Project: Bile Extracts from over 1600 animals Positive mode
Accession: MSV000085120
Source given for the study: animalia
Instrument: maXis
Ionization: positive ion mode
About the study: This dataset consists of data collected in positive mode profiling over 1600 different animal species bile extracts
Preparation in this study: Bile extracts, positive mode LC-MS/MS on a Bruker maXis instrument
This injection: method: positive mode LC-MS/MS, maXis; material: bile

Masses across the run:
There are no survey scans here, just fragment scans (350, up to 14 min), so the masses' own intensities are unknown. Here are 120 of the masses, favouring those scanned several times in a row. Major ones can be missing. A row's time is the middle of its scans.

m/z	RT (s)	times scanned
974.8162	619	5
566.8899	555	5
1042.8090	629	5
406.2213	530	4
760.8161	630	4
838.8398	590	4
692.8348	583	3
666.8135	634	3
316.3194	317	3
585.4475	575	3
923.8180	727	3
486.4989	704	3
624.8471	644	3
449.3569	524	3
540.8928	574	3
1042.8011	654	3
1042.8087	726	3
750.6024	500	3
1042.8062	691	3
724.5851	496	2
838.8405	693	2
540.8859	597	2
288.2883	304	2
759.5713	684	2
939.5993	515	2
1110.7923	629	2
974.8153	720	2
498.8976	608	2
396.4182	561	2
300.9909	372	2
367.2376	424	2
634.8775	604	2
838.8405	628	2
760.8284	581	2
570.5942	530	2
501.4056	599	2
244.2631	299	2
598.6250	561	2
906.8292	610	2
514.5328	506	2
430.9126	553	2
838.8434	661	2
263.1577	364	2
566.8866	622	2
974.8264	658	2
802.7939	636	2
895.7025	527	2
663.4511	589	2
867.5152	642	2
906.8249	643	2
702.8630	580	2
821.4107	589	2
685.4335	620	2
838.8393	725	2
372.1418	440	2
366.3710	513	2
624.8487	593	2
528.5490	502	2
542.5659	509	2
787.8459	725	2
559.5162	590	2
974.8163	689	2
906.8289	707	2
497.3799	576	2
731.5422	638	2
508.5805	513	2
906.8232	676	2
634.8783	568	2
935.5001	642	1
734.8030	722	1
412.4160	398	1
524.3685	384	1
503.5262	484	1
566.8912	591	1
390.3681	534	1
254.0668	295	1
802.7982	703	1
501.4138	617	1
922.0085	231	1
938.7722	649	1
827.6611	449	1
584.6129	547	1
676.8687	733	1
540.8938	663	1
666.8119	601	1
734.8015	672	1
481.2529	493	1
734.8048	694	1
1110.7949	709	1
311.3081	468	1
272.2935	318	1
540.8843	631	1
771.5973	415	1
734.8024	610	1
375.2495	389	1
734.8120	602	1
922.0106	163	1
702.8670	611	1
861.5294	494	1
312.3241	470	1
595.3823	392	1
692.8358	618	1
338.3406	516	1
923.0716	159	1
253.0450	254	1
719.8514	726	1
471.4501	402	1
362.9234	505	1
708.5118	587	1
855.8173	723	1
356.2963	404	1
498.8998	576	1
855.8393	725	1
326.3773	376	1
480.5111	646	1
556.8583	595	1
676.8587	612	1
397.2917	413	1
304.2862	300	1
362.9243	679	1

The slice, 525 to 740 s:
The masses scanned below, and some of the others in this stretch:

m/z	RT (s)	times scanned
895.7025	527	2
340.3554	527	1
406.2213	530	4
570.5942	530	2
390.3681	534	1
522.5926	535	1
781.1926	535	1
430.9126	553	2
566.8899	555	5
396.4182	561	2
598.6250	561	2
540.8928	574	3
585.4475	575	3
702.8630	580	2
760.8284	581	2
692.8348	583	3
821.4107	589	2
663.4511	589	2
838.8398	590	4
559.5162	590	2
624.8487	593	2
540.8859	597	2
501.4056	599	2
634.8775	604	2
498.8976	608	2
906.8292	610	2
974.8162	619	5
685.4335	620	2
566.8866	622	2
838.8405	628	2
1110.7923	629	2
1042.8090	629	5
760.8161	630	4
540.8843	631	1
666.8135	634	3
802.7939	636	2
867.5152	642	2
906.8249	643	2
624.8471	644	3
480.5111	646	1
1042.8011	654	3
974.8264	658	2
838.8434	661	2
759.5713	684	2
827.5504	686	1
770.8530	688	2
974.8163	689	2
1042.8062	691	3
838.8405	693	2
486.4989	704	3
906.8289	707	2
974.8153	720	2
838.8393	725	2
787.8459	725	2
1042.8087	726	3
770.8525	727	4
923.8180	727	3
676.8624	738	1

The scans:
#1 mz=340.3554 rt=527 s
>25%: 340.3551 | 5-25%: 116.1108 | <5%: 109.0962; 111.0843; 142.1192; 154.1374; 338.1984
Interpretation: Ion formula C22H46NO+; adduct and structure open. This scan alone may not settle the call.

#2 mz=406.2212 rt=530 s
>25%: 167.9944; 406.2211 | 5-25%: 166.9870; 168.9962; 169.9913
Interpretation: Ion formula probably C23H36NOS2+. Estimated probability 0.50.
Chance of each structure for C23H35NOS2 [M+H]+: 0.15 CCCCCCCCCCCCCCCC(=O)Sc1nc2ccccc2s1 (in silico) | 0.85 something else
Assigned peaks: m/z 406.2211 C23H36NOS2+ (precursor) | m/z 167.9944 C7H6NS2+

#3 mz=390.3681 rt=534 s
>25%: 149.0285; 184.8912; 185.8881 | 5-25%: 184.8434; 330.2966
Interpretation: Ion formula C24H49NNaO+; adduct and structure open. This ion alone may not settle the call.

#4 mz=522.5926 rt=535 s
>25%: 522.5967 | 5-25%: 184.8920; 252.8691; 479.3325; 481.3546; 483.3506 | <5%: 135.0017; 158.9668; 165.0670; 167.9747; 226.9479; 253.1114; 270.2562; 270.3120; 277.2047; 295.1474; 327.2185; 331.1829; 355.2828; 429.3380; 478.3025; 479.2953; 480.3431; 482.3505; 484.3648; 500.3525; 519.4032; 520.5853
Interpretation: Ion formula probably C36H76N+. This scan alone may not settle the call.

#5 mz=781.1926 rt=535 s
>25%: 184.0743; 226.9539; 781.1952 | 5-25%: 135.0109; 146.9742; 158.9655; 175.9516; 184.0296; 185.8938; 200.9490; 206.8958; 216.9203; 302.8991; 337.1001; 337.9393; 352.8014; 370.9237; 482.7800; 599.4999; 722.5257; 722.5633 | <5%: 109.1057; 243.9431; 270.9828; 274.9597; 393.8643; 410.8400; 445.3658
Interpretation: Likely siloxane background ion. This scan alone may not settle the call. Estimated probability 0.93.

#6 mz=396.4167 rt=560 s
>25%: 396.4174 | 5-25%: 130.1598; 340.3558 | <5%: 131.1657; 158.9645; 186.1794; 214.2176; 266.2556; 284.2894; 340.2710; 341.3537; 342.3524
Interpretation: Ion formula probably C26H54NO+. This scan alone may not settle the call. Estimated probability 0.79.
Chance of each structure for C26H53NO [M+H]+: 0.31 N,N-dibutyloctadecanamide, CCCCCCCCCCCCCCCCCC(=O)N(CCCC)CCCC | 0.10 N,N-bis(2-methylpropyl)octadecanamide, CCCCCCCCCCCCCCCCCC(=O)N(CC(C)C)CC(C)C | 0.03 16-methyl-N-octylheptadecanamide, CCCCCCCCNC(=O)CCCCCCCCCCCCCCC(C)C | 0.56 something else
Assigned peaks: m/z 396.4174 C26H54NO+ (precursor) | m/z 340.3558 C22H46NO+ (C4H8 lost) | m/z 214.2176 C13H28NO+ | m/z 130.1598 C8H20N+

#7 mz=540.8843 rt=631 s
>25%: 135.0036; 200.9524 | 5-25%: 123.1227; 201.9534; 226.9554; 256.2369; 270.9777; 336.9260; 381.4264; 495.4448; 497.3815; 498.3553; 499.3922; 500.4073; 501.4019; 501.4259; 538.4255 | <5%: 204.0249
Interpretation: Likely inorganic or metal-containing ion. This scan alone may not settle the call. Estimated probability 0.63.

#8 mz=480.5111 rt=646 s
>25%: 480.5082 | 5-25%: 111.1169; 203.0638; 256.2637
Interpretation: Ion formula C32H66NO+; adduct and structure open. Estimated probability 0.93.
Chance of each structure for C32H65NO [M+H]+: 0.35 N-hexadecylhexadecanamide, CCCCCCCCCCCCCCCCNC(=O)CCCCCCCCCCCCCCC | 0.05 2-ethyl-N-hexadecyltetradecanamide, CCCCCCCCCCCCCCCCNC(=O)C(CC)CCCCCCCCCCCC | 0.04 2-hexyl-N-(2-hexyldecyl)decanamide, CCCCCCCCC(CCCCCC)CNC(=O)C(CCCCCC)CCCCCCCC | 0.56 something else
Assigned peaks: m/z 480.5082 C32H66NO+ (precursor) | m/z 256.2637 C16H34NO+ | m/z 111.1169 C8H15+

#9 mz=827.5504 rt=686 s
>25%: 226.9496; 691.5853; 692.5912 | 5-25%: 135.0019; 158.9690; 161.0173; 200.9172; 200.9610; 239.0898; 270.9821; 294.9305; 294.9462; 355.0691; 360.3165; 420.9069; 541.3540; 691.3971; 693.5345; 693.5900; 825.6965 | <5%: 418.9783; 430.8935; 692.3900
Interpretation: Ion formula probably C47H81NaO8P+. This ion alone may not settle the call.

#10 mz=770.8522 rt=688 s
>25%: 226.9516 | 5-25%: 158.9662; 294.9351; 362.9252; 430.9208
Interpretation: Likely salt cluster ion. Estimated probability 0.90.

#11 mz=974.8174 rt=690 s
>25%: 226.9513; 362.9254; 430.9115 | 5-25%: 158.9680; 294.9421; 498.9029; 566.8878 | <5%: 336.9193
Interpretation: Ion formula probably C63H108NO6+. This scan alone may not settle the call. Much of the strong signal is not assigned to this ion.

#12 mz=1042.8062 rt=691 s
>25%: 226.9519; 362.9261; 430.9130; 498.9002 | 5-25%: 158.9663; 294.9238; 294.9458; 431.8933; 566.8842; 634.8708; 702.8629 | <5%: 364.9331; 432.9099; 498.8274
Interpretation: Likely salt cluster ion. Estimated probability 0.95.

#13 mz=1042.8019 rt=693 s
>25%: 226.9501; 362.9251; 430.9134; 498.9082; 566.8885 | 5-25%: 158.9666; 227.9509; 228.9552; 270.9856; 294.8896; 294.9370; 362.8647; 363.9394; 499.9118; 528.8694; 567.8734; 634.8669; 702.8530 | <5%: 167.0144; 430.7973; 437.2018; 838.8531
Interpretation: Likely salt cluster ion. Estimated probability 0.95.

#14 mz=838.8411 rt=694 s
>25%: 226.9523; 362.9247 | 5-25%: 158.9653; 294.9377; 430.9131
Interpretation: Likely salt cluster ion. Estimated probability 0.89.

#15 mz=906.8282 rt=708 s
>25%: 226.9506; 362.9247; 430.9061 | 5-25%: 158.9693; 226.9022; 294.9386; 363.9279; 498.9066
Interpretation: Likely salt cluster ion. Estimated probability 0.90.

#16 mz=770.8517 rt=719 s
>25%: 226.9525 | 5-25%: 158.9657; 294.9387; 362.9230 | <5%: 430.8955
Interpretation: Likely salt cluster ion. Estimated probability 0.90.

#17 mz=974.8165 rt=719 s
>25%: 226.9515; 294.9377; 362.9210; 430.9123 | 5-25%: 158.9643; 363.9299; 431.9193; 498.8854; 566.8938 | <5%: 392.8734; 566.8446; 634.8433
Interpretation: Likely salt cluster ion. Estimated probability 0.65.

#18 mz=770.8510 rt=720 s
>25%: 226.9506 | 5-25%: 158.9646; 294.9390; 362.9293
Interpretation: Likely salt cluster ion. Estimated probability 0.90.

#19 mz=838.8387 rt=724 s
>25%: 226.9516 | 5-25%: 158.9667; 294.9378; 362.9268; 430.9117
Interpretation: Likely salt cluster ion. Estimated probability 0.89.

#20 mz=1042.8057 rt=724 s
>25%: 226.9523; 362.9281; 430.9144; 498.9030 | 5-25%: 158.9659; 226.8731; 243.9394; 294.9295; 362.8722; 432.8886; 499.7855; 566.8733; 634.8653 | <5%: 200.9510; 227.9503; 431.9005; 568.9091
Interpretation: Ion formula probably C64H109NNaO8+. This ion alone may not settle the call. Much of the strong signal is not assigned to this ion.

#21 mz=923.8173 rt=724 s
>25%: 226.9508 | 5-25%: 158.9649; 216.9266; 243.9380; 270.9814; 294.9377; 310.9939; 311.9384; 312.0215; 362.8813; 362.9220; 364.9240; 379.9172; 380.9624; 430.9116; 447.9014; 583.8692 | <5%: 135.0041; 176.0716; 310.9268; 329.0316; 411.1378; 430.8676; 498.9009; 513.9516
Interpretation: Likely salt cluster ion: C13H16NO24Na12K2+. This scan alone may not settle the call. Estimated probability 0.75.

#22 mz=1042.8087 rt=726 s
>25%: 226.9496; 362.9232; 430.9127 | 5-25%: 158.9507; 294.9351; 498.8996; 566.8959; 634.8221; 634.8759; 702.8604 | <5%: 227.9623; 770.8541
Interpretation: Likely salt cluster ion: C15H11O26F6Na14+. Estimated probability 0.94.

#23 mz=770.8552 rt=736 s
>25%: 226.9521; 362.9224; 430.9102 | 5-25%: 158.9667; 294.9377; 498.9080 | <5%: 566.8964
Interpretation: Likely salt cluster ion. This scan alone may not settle the call. Estimated probability 0.88.

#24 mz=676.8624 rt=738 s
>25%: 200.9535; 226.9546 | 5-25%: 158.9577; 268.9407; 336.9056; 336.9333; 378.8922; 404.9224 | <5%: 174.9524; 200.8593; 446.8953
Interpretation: Likely inorganic or metal-containing ion. Estimated probability 0.80.

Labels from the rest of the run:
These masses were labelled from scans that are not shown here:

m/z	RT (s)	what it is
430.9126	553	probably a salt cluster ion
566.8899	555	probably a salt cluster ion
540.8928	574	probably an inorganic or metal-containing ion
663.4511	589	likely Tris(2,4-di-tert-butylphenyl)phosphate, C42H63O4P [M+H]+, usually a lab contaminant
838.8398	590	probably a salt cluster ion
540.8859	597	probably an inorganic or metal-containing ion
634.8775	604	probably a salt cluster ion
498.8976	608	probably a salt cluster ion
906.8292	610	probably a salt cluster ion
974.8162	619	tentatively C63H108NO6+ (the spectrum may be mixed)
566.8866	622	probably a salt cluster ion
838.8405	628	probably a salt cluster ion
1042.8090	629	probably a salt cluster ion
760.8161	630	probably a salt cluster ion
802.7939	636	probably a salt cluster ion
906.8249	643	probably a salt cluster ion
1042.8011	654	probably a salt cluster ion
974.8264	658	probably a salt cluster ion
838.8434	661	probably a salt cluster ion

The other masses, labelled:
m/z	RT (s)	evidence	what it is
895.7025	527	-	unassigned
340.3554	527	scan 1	probably C22H46NO+
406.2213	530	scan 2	tentatively C23H36NOS2+
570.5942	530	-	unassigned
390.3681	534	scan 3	probably C24H49NNaO+
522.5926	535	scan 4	tentatively C36H76N+
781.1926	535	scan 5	probably a siloxane background ion
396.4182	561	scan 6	tentatively C26H54NO+
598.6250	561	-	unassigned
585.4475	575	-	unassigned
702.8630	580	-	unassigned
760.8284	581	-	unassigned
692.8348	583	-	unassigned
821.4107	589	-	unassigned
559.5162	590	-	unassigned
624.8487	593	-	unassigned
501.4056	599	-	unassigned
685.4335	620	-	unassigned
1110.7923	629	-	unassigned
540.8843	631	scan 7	probably an inorganic or metal-containing ion
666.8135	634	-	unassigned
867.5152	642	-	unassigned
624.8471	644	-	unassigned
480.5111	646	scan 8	C32H66NO+
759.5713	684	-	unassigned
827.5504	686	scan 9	tentatively C47H81NaO8P+
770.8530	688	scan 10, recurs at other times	probably a salt cluster ion (perhaps background, or a peak's tail)
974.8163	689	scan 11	tentatively C63H108NO6+ (the spectrum may be mixed)
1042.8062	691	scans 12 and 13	probably a salt cluster ion
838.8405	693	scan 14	probably a salt cluster ion
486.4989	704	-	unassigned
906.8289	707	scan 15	probably a salt cluster ion
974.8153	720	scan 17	probably a salt cluster ion
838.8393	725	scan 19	probably a salt cluster ion
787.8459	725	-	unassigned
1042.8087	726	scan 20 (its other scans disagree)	tentatively C64H109NNaO8+ (the spectrum may be mixed)
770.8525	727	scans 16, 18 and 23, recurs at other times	probably a salt cluster ion (perhaps background, or a peak's tail)
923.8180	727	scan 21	probably a salt cluster ion
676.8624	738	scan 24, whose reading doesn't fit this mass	unassigned